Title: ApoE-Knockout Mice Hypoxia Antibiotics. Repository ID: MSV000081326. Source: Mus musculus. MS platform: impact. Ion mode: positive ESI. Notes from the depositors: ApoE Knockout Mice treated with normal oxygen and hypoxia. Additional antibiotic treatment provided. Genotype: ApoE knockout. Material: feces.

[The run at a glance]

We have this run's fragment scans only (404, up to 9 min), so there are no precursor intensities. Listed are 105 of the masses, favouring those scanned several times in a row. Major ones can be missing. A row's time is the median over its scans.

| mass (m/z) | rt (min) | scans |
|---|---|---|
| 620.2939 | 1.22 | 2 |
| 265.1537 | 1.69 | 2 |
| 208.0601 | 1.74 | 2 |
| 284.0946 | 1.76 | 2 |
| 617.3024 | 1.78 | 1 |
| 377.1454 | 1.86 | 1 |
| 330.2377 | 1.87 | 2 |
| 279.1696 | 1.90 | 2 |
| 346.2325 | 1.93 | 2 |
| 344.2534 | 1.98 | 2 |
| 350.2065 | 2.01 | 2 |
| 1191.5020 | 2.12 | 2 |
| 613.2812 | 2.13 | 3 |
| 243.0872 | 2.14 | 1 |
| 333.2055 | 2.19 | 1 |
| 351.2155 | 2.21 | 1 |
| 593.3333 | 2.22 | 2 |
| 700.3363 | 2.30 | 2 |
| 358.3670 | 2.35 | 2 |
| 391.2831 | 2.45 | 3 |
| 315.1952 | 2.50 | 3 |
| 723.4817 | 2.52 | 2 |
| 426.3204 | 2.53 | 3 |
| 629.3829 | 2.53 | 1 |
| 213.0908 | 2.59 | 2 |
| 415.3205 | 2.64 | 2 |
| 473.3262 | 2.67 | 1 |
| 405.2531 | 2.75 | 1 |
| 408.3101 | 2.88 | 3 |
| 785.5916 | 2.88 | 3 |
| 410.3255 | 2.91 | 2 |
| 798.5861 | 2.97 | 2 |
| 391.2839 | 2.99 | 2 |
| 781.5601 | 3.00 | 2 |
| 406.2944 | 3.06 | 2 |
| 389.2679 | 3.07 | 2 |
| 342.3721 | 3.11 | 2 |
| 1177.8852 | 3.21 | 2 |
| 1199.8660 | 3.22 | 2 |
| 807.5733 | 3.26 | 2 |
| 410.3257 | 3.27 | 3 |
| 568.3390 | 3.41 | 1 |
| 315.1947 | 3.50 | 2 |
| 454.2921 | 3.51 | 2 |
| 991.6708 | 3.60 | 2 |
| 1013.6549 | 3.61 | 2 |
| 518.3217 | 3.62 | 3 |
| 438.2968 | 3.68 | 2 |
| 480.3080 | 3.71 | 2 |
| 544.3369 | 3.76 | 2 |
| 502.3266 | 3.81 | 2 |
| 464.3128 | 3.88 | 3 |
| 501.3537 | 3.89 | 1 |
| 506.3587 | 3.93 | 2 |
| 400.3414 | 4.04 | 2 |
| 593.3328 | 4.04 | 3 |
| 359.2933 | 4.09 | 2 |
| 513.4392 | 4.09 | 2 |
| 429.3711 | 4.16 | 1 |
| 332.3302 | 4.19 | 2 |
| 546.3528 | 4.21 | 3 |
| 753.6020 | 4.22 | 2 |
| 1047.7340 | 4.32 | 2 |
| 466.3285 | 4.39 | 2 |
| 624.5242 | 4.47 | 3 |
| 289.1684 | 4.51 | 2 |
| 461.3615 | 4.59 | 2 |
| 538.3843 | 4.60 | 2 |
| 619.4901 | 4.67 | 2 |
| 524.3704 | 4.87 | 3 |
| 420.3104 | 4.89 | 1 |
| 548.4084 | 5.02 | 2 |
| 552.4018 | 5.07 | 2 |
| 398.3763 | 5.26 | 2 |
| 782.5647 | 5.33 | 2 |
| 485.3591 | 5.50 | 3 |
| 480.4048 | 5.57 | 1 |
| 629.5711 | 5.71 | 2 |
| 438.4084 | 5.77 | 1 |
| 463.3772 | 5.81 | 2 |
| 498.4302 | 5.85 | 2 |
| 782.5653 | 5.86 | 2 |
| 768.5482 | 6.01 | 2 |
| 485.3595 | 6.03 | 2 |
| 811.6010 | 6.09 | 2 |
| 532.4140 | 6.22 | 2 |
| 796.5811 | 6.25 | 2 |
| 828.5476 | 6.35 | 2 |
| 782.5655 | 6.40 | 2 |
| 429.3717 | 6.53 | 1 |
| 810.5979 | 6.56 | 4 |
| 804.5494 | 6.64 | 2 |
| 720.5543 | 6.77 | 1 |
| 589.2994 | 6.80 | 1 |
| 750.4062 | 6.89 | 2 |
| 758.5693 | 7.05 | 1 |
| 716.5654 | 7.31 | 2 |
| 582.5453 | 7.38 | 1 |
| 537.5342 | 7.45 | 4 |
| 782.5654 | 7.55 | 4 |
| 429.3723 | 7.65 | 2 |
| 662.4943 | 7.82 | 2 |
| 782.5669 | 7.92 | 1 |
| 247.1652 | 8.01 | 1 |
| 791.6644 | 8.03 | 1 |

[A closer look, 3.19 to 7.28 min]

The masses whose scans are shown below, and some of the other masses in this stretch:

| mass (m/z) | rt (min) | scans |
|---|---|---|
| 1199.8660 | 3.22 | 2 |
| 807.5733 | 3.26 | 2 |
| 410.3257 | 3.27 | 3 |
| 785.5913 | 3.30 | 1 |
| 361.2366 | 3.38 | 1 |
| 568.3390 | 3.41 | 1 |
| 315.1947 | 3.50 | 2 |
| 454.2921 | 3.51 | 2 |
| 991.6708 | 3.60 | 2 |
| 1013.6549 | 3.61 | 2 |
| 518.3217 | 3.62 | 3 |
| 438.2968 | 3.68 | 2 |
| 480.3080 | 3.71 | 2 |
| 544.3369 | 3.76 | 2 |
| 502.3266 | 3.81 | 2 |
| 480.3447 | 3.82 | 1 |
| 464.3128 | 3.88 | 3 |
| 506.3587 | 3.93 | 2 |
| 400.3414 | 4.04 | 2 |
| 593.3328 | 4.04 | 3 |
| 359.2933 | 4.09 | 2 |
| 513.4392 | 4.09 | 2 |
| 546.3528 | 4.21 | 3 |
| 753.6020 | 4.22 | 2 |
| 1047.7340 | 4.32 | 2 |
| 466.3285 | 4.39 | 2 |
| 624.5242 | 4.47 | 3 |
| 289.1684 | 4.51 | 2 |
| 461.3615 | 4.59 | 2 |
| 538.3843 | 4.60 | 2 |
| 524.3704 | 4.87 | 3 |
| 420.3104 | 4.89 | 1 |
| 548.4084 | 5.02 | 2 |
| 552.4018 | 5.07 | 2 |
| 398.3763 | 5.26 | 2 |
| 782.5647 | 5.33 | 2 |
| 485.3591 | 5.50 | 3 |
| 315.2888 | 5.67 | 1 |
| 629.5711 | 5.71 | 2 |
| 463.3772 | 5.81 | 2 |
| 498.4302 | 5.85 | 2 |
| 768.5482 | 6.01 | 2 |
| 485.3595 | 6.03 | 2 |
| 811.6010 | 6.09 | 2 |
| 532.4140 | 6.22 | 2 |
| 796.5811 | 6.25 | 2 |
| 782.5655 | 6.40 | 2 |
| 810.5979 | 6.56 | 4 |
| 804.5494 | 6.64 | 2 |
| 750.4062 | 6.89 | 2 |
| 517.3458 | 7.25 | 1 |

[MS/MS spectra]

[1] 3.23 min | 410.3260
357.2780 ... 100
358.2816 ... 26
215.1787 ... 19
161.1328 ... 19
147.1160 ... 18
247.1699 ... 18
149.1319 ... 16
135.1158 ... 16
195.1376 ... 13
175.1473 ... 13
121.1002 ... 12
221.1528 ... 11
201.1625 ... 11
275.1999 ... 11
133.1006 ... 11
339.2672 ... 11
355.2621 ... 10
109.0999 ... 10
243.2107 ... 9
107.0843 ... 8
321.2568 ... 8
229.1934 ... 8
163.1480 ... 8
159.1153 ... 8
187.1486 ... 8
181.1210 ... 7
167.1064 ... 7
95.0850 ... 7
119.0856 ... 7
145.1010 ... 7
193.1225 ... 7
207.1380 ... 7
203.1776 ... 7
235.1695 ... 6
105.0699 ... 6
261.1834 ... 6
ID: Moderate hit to Deoxycholic acid, CC(CCC(=O)O)C1CCC2C3CCC4CC(O)CCC4(C)C3CC(O)C12C; C24H40O4 as [M+NH4]+. The formula is firmer than the structure. Ambiguous: ChenoDeoxyCholic acid (CC(CCC(=O)O)C1CCC2C3C(O)CC4CC(O)CCC4(C)C3CCC12C) fits too. Class: Steroids and steroid derivatives.
Annotated peaks:
  95.0850 = C7H11+
  105.0699 = C8H9+
  107.0843 = C8H11+
  109.0999 = C8H13+
  119.0856 = C9H11+
  121.1002 = C9H13+
  133.1006 = C10H13+
  135.1158 = C10H15+
  145.1010 = C11H13+
  147.1160 = C11H15+
  149.1319 = C11H17+
  159.1153 = C12H15+
  163.1480 = C12H19+
  175.1473 = C13H19+
  181.1210 = C11H17O2+
  195.1376 = C12H19O2+
  201.1625 = C15H21+
  215.1787 = C16H23+
  221.1528 = C14H21O2+
  321.2568 = C24H33+
  339.2672 = C24H35O+
  357.2780 = C24H37O2+ (2 H2O + NH3 lost)

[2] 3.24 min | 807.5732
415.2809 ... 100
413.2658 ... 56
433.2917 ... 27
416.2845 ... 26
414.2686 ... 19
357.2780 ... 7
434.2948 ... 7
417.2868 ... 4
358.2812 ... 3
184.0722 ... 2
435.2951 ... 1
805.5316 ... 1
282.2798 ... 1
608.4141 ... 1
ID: Appears at about the same time as scan 1, and the two masses fit one molecule, C24H40O4, as [M+NH4]+ there and [2M+Na]+ here. That would make the ion C48H80NaO8+.
Annotated peaks:
  357.2780 = C24H37O2+

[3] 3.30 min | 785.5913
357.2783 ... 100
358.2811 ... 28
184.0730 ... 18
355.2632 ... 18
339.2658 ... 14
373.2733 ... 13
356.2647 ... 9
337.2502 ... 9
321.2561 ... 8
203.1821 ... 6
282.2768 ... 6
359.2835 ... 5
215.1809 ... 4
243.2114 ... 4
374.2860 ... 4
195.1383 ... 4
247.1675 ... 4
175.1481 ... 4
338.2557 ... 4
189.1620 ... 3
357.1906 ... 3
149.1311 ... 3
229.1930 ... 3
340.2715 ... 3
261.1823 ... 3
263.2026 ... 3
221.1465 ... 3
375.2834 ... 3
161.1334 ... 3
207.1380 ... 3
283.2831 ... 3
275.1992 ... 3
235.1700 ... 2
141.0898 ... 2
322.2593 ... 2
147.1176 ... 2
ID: Elutes with scan 1, and the two masses fit one molecule, C24H40O4, as [M+NH4]+ there and [2M+H]+ here. So this ion is probably C48H81O8+.
Annotated peaks:
  321.2561 = C24H33+
  337.2502 = C24H33O+
  339.2658 = C24H35O+
  355.2632 = C24H35O2+
  357.2783 = C24H37O2+
  373.2733 = C24H37O3+

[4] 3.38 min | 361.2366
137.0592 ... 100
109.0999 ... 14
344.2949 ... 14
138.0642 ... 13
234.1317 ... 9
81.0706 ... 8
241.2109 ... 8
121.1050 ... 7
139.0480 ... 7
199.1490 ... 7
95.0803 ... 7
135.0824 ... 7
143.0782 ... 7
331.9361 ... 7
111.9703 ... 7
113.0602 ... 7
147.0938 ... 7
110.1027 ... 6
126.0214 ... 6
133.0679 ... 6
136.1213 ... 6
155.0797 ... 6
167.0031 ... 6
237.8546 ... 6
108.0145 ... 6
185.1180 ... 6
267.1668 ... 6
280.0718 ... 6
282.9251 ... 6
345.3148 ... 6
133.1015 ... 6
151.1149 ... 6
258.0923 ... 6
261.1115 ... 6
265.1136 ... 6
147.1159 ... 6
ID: Ion formula C22H33O4+; adduct and structure open. (p = 0.99).
Annotated peaks:
  109.0999 = C8H13+
  133.1015 = C10H13+
  137.0592 = C8H9O2+
  147.1159 = C11H15+
  261.1115 = C15H17O4+

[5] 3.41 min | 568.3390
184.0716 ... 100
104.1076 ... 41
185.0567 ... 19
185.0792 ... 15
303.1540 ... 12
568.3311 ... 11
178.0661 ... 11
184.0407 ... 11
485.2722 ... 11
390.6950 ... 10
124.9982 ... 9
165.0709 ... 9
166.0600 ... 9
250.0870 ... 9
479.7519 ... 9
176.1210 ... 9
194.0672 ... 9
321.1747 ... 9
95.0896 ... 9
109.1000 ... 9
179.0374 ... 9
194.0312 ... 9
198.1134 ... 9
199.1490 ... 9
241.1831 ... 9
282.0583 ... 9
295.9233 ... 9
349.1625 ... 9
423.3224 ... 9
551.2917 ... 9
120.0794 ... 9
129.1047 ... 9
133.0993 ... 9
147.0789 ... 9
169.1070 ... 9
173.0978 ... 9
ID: Fragments are those of a lysophosphatidylcholine. Mass fits LPC 22:6, C30H50NO7P, as [M+H]+.
Annotated peaks:
  109.1000 = C8H13+
  120.0794 = C8H10N+
  147.0789 = C10H11O+
  184.0716 = C5H15NO4P+
  185.0567 = C5H14O5P+
  185.0792 = C9H13O4+
  303.1540 = C11H28O7P+
  568.3311 = precursor

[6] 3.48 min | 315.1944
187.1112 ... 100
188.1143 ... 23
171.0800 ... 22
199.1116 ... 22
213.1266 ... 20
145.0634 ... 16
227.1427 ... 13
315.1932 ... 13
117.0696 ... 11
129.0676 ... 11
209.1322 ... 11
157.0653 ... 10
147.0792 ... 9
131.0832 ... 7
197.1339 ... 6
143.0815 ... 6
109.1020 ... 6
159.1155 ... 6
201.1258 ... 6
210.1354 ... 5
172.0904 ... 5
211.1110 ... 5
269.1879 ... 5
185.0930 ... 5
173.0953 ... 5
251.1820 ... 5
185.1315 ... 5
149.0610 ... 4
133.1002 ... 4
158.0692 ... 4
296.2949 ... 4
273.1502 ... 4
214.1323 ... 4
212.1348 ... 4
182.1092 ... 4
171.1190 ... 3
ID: C20H26O3, seen as [M+H]+. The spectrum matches 1,4a-dimethyl-9-oxo-7-propan-2-yl-3,4,10,10a-tetrahydro-2H-phenanthrene-1-carboxylic acid, O=C1CC2C(C)(C(=O)O)CCCC2(C)c2ccc(C(C)C)cc21 (MSI level 2). Compound class: Lipids and lipid-like molecules / Prenol lipids.
Annotated peaks:
  117.0696 = C9H9+
  133.1002 = C10H13+
  145.0634 = C10H9O+
  147.0792 = C10H11O+
  159.1155 = C12H15+
  171.0800 = C12H11O+
  173.0953 = C12H13O+
  185.1315 = C14H17+
  187.1112 = C13H15O+
  199.1116 = C14H15O+
  209.1322 = C16H17+
  211.1110 = C15H15O+
  213.1266 = C15H17O+
  227.1427 = C16H19O+ (C4H8O2 lost)
  269.1879 = C19H25O+ (CH2O2 lost)
  315.1932 = precursor

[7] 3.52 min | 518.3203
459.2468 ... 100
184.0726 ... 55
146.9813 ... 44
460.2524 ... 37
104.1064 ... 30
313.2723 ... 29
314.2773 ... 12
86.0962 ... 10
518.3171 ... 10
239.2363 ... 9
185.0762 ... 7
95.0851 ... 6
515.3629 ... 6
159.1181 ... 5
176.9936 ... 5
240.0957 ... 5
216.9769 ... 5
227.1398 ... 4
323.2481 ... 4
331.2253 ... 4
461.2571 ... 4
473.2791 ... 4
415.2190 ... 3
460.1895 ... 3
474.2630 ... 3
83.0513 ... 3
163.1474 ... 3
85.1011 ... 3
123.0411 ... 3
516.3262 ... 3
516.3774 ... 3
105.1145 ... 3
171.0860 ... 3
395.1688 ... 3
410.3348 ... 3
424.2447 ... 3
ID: [M+Na]+ of LPC 16:0, C24H50NO7P. (p = 0.92).
Annotated peaks:
  86.0962 = C5H12N+
  95.0851 = C7H11+
  104.1064 = C5H14NO+
  146.9813 = C2H5NaO4P+
  239.2363 = C16H31O+
  313.2723 = C19H37O3+
  459.2468 = C21H41NaO7P+ (C3H9N lost)
  518.3171 = precursor

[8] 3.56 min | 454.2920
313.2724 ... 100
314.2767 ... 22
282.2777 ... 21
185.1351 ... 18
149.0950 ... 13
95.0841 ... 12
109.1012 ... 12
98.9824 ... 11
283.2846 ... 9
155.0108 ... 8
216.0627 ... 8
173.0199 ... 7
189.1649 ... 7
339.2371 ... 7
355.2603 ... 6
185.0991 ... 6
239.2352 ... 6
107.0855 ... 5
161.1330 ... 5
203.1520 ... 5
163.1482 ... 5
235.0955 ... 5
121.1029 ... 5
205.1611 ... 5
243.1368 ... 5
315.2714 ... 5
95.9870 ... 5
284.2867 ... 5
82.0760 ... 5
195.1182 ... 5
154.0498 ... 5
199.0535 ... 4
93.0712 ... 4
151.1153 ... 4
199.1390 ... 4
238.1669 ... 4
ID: Fragments are those of a lysophosphatidylethanolamine. Mass fits LPE 16:0, C21H44NO7P, as [M+H]+.
Annotated peaks:
  95.0841 = C7H11+
  107.0855 = C8H11+
  109.1012 = C8H13+
  149.0950 = C10H13O+
  154.0498 = C7H8NO3+
  163.1482 = C12H19+
  173.0199 = C3H10O6P+
  216.0627 = C5H15NO6P+
  235.0955 = C13H15O4+
  239.2352 = C16H31O+
  243.1368 = C16H19O2+
  282.2777 = C18H36NO+
  313.2724 = C19H37O3+
  355.2603 = C17H40O5P+ (C4H5NO2 lost)

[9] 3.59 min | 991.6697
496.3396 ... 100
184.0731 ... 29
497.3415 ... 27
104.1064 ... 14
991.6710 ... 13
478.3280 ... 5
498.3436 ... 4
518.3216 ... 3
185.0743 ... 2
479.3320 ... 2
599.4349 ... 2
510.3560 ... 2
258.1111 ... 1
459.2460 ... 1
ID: Appears at about the same time as scan 7, and the two masses fit one molecule, C24H50NO7P, as [M+Na]+ there and [2M+H]+ here. So this ion is probably C48H101N2O14P2+.
Annotated peaks:
  104.1064 = C5H14NO+
  184.0731 = C5H15NO4P+
  991.6710 = precursor

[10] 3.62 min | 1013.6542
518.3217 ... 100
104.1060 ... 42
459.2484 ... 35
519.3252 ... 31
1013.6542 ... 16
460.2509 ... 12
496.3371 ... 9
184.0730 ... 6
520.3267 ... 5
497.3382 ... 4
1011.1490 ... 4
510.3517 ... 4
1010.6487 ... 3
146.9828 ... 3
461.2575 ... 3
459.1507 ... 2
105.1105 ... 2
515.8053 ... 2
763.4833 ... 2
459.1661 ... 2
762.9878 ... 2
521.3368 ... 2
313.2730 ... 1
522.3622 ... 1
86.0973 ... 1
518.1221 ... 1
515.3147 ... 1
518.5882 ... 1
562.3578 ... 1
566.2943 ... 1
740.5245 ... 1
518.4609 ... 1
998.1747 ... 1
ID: Appears at about the same time as scan 7, and together they fit one molecule, C24H50NO7P, as [M+Na]+ there and [2M+Na]+ here. So this ion is probably C48H100N2NaO14P2+.
Annotated peaks:
  104.1060 = C5H14NO+
  1013.6542 = precursor

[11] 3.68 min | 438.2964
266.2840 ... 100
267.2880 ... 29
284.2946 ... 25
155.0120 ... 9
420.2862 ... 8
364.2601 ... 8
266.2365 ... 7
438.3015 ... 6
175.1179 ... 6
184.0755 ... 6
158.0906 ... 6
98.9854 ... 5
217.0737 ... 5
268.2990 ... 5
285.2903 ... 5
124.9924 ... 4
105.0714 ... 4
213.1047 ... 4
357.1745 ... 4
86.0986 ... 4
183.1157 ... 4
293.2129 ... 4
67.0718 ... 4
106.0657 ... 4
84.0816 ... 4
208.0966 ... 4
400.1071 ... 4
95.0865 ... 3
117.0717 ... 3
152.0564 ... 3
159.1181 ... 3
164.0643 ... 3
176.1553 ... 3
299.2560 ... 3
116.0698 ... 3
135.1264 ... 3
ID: Likely formula C21H44NO6P ([M+H]+, ion C21H45NO6P+). (p = 0.91). Likely class: Glycerophospholipids.
Annotated peaks:
  183.1157 = C14H15+
  266.2840 = C18H36N+
  268.2990 = C18H38N+
  284.2946 = C18H38NO+
  364.2601 = C18H39NO4P+ (C3H6O2 lost)
  420.2862 = C21H43NO5P+ (H2O lost)

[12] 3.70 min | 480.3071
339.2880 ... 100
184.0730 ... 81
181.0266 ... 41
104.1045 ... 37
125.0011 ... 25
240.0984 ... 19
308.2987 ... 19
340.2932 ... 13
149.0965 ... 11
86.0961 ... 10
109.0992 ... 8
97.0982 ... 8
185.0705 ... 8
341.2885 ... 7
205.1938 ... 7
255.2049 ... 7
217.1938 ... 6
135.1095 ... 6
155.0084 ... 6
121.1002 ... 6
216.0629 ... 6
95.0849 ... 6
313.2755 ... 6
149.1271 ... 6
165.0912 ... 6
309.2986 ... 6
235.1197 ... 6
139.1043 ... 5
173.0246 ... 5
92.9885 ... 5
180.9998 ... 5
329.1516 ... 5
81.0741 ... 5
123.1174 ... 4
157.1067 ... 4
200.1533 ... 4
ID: Ion formula C23H47NO7P+; adduct and structure open. (p = 1.00). Likely class: Glycerophospholipids.
Annotated peaks:
  86.0961 = C5H12N+
  95.0849 = C7H11+
  121.1002 = C9H13+
  165.0912 = C10H13O2+
  184.0730 = C5H15NO4P+
  205.1938 = C15H25+
  216.0629 = C5H15NO6P+
  217.1938 = C16H25+
  240.0984 = C8H19NO5P+
  339.2880 = C21H39O3+

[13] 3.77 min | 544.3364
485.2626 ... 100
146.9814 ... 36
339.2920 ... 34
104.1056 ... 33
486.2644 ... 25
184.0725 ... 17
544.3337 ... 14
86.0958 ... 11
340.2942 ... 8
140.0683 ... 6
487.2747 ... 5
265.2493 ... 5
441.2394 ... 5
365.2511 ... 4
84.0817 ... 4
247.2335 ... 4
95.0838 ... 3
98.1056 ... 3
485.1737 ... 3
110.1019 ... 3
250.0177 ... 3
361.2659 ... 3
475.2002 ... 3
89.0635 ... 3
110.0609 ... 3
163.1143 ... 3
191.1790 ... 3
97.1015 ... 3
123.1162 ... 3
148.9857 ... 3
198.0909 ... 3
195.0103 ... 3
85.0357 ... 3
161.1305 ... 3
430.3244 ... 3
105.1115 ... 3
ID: Likely formula C26H52NO7P ([M+Na]+, ion C26H52NNaO7P+). (p = 0.95). Likely class: Glycerophospholipids.
Annotated peaks:
  86.0958 = C5H12N+
  104.1056 = C5H14NO+
  140.0683 = C5H11NNaO2+
  146.9814 = C2H5NaO4P+
  265.2493 = C16H34NaO+
  339.2920 = C24H37N+•
  485.2626 = C23H43NaO7P+ (C3H9N lost)
  487.2747 = C23H45NaO7P+ (C3H7N lost)
  544.3337 = precursor

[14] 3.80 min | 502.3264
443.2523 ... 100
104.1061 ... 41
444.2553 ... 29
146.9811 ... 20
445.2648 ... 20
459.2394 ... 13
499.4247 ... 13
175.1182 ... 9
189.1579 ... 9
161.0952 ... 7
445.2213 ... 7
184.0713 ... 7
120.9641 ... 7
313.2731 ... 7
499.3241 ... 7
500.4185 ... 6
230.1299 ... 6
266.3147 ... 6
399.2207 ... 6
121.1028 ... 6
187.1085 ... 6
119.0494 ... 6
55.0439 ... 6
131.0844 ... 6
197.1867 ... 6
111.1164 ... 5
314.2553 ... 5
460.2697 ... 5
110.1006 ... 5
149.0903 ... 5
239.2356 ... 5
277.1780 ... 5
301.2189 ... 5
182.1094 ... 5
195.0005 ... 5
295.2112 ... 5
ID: A weak lead: LPC O-16:1, C24H50NO6P, [M+Na]+. (p = 0.65).
Annotated peaks:
  104.1061 = C5H14NO+
  111.1164 = C8H15+
  119.0494 = C8H7O+
  131.0844 = C10H11+
  146.9811 = C2H5NaO4P+
  161.0952 = C11H13O+
  239.2356 = C16H31O+
  313.2731 = C19H37O3+
  443.2523 = C21H41NaO6P+ (C3H9N lost)
  445.2648 = C21H43NaO6P+ (C3H7N lost)

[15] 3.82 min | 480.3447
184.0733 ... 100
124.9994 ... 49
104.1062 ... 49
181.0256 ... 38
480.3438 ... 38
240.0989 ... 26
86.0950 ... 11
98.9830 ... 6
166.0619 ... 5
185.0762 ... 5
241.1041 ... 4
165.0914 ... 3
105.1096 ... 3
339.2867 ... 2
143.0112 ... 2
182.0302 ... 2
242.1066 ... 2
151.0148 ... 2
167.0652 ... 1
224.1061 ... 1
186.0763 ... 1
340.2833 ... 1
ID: Elutes with scan 14, and together they fit one molecule, C24H50NO6P, as [M+Na]+ there and [M+H]+ here. That would make the ion C24H51NO6P+.
Annotated peaks:
  98.9830 = H4O4P+
  104.1062 = C5H14NO+
  124.9994 = C2H6O4P+
  166.0619 = C5H13NO3P+
  181.0256 = C5H10O5P+
  184.0733 = C5H15NO4P+
  240.0989 = C8H19NO5P+
  480.3438 = precursor

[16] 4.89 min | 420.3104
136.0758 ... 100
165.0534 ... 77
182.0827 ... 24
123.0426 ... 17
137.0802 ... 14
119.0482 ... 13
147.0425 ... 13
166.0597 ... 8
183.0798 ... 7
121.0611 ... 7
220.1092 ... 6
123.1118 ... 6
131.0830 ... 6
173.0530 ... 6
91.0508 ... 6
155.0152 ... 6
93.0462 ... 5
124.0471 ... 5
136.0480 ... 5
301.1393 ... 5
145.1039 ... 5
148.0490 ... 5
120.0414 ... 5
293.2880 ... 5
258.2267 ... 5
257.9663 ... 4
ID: C25H41NO4, seen as [M+H]+. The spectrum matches Tyr-C16:0, CCCCCCCCCCCCCCCC(=O)NC(Cc1ccc(O)cc1)C(=O)O (MSI level 2). Chain, branch and double-bond positions are not determined. Compound class: Organic acids and derivatives / Carboxylic acids and derivatives.
Annotated peaks:
  119.0482 = C8H7O+
  123.0426 = C7H7O2+
  136.0758 = C8H10NO+
  147.0425 = C9H7O2+
  165.0534 = C9H9O3+
  183.0798 = C13H11O+

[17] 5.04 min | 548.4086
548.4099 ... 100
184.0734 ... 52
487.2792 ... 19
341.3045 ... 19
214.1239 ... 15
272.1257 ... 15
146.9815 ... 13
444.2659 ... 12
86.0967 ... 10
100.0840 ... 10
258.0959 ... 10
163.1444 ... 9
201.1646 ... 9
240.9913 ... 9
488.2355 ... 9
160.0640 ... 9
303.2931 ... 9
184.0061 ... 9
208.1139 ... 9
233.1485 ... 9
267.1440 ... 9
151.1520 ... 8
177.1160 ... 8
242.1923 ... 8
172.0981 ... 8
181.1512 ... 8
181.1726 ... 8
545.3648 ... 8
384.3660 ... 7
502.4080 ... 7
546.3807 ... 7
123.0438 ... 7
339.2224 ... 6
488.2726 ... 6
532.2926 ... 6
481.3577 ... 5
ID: Low-mass fragments fit 123.0438 C7H7O2+, 86.0967 C5H12N+.

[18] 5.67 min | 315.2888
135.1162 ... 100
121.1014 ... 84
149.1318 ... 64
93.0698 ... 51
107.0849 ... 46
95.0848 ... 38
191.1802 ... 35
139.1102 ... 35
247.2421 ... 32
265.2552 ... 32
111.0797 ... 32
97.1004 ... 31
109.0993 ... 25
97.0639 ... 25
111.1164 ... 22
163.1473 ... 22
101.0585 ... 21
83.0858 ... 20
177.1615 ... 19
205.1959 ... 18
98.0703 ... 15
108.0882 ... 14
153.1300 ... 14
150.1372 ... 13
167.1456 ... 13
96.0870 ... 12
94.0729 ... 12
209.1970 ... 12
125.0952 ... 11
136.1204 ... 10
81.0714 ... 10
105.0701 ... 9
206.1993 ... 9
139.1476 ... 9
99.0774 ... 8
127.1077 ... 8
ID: Likely formula C19H38O3 ([M+H]+, ion C19H39O3+). (p = 0.97). Likely class: Fatty Acyls.
Annotated peaks:
  83.0858 = C6H11+
  93.0698 = C7H9+
  95.0848 = C7H11+
  97.0639 = C6H9O+
  97.1004 = C7H13+
  101.0585 = C5H9O2+
  105.0701 = C8H9+
  107.0849 = C8H11+
  111.0797 = C7H11O+
  111.1164 = C8H15+
  121.1014 = C9H13+
  125.0952 = C8H13O+
  135.1162 = C10H15+
  139.1102 = C9H15O+
  139.1476 = C10H19+
  149.1318 = C11H17+
  163.1473 = C12H19+
  247.2421 = C18H31+

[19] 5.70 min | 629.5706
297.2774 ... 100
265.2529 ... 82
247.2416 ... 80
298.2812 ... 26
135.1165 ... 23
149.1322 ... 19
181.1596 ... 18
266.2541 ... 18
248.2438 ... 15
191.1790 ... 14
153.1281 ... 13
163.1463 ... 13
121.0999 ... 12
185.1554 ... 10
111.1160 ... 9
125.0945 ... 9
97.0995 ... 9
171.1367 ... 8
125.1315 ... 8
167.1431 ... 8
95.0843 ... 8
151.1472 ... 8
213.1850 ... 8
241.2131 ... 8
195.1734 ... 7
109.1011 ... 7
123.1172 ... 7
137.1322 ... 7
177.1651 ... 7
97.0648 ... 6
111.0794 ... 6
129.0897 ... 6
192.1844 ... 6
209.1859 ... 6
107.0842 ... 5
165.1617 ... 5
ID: Elutes with scan 18, and the two masses fit one molecule, C19H38O3, as [M+H]+ there and [2M+H]+ here. So this ion is probably C38H77O6+.
Annotated peaks:
  95.0843 = C7H11+
  97.0648 = C6H9O+
  107.0842 = C8H11+
  109.1011 = C8H13+
  111.0794 = C7H11O+
  111.1160 = C8H15+
  121.0999 = C9H13+
  123.1172 = C9H15+
  125.0945 = C8H13O+
  125.1315 = C9H17+
  129.0897 = C7H13O2+
  135.1165 = C10H15+
  137.1322 = C10H17+
  149.1322 = C11H17+
  151.1472 = C11H19+
  163.1463 = C12H19+
  167.1431 = C11H19O+
  171.1367 = C10H19O2+
  191.1790 = C14H23+
  195.1734 = C13H23O+
  213.1850 = C13H25O2+
  247.2416 = C18H31+
  265.2529 = C18H33O+
  297.2774 = C19H37O2+

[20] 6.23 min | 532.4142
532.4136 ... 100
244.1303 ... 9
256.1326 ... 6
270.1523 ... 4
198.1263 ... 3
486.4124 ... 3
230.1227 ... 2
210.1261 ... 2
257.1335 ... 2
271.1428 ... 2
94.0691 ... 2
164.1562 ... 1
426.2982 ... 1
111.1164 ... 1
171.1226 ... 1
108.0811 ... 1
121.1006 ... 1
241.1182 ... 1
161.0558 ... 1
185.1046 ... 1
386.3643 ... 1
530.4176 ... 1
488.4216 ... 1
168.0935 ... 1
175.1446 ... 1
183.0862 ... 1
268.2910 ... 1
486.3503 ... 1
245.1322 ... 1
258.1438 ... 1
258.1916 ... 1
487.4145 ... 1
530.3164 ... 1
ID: Mass differences fit CO2 to 488.4216. Low-mass fragments fit 171.1226 C7H15N4O+, 121.1006 C9H13+, 111.1164 C8H15+, 108.0811 C7H10N+.

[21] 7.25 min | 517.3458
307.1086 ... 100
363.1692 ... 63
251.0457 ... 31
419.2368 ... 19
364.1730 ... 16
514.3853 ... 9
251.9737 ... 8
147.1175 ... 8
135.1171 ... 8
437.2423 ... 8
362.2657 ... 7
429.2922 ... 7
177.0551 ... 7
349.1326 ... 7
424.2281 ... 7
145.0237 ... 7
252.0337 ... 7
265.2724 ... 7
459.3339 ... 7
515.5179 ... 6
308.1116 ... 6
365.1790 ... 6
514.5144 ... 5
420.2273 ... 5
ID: Likely formula C31H49O4P ([M+H]+, ion C31H50O4P+). (p = 0.90). Likely class: Organic phosphoric acids and derivatives.
Annotated peaks:
  135.1171 = C10H15+
  251.0457 = C12H12O4P+
  307.1086 = C16H20O4P+
  363.1692 = C20H28O4P+
Candidates for C31H49O4P [M+H]+, with the chance of each:
  0.14 CC(C)OP(=O)(Oc1ccc(C(C)(C)C)cc1C(C)(C)C)Oc1ccc(C(C)(C)C)cc1C(C)(C)C (in silico)
  0.06 CCCOP(=O)(Oc1ccc(C(C)(C)C)cc1C(C)(C)C)Oc1ccc(C(C)(C)C)cc1C(C)(C)C (in silico)
  0.80 other

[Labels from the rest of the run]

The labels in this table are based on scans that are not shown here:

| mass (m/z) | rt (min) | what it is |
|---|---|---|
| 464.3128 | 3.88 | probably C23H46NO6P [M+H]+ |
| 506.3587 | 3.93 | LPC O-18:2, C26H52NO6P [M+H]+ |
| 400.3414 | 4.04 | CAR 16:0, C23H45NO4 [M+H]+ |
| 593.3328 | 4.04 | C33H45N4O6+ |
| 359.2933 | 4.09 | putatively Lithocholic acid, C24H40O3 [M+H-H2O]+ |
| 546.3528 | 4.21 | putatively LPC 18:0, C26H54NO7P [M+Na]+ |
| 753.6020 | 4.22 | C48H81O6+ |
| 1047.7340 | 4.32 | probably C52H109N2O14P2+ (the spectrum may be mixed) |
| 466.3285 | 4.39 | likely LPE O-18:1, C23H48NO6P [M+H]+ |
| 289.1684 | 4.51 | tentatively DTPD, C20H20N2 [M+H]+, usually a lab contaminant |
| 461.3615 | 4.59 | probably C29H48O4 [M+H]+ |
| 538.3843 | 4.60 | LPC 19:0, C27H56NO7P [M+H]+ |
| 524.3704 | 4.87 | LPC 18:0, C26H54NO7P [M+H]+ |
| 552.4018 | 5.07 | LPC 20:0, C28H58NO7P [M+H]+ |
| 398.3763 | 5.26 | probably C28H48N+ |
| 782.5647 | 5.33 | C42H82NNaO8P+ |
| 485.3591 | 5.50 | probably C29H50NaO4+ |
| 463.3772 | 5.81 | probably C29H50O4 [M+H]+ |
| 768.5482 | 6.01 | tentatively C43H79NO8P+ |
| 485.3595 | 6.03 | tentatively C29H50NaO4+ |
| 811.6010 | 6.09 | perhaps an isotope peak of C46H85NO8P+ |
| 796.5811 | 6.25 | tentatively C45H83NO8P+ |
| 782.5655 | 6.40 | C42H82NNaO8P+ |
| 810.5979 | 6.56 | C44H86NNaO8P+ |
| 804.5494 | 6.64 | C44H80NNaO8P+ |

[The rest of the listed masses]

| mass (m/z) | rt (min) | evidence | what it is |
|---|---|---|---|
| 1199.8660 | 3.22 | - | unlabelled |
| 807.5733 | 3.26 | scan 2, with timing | probably [2M+Na]+ of the molecule that gives 410.3257 (tentatively Deoxycholic acid or an isomer) |
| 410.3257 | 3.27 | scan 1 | tentatively Deoxycholic acid or an isomer, C24H40O4 [M+NH4]+ |
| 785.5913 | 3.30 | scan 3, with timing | probably [2M+H]+ of the molecule that gives 410.3257 (tentatively Deoxycholic acid or an isomer) |
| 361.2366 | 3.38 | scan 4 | C22H33O4+ |
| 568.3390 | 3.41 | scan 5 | LPC 22:6, C30H50NO7P [M+H]+ |
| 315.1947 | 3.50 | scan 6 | putatively 1,4a-dimethyl-9-oxo-7-propan-2-yl-3,4,10,10a-tetrahydro-2H-phenanthrene-1-carboxylic acid, C20H26O3 [M+H]+ |
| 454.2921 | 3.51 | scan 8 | LPE 16:0, C21H44NO7P [M+H]+ |
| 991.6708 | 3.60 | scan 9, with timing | probably [2M+H]+ of the molecule that gives 518.3217 (LPC 16:0) |
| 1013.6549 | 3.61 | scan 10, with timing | probably [2M+Na]+ of the molecule that gives 518.3217 (LPC 16:0) |
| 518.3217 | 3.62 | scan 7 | LPC 16:0, C24H50NO7P [M+Na]+ |
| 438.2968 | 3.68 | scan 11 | probably C21H44NO6P [M+H]+ |
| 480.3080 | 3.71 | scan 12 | C23H47NO7P+ |
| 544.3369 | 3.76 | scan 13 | probably C26H52NO7P [M+Na]+ |
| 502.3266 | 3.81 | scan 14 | tentatively LPC O-16:1, C24H50NO6P [M+Na]+ |
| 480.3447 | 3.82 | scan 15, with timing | probably [M+H]+ of the molecule that gives 502.3266 (tentatively LPC O-16:1) |
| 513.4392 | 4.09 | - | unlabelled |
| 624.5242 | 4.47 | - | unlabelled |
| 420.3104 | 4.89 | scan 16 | putatively Tyr-C16:0 or an isomer, C25H41NO4 [M+H]+ |
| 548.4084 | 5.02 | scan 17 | unlabelled |
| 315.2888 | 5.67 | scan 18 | probably C19H38O3 [M+H]+ |
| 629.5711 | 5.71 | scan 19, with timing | probably [2M+H]+ of the molecule that gives 315.2888 (C19H38O3) |
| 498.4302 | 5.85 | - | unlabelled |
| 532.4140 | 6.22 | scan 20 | unlabelled |
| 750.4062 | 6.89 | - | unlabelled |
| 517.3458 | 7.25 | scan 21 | probably C31H49O4P [M+H]+ |

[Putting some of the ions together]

- At 3.27 min, 3 masses probably come from one molecule, tentatively Deoxycholic acid or an isomer (C24H40O4): 410.3257 [M+NH4]+, 785.5913 [2M+H]+ and 807.5733 [2M+Na]+.
- At 3.62 min, 3 masses probably come from one molecule, LPC 16:0 (C24H50NO7P): 518.3217 [M+Na]+, 991.6708 [2M+H]+ and 1013.6549 [2M+Na]+.
- At 3.81 min, 2 masses probably come from one molecule, tentatively LPC O-16:1 (C24H50NO6P): 502.3266 [M+Na]+ and 480.3447 [M+H]+.
- At 5.67 min, 2 masses probably come from one molecule, C19H38O3: 315.2888 [M+H]+ and 629.5711 [2M+H]+.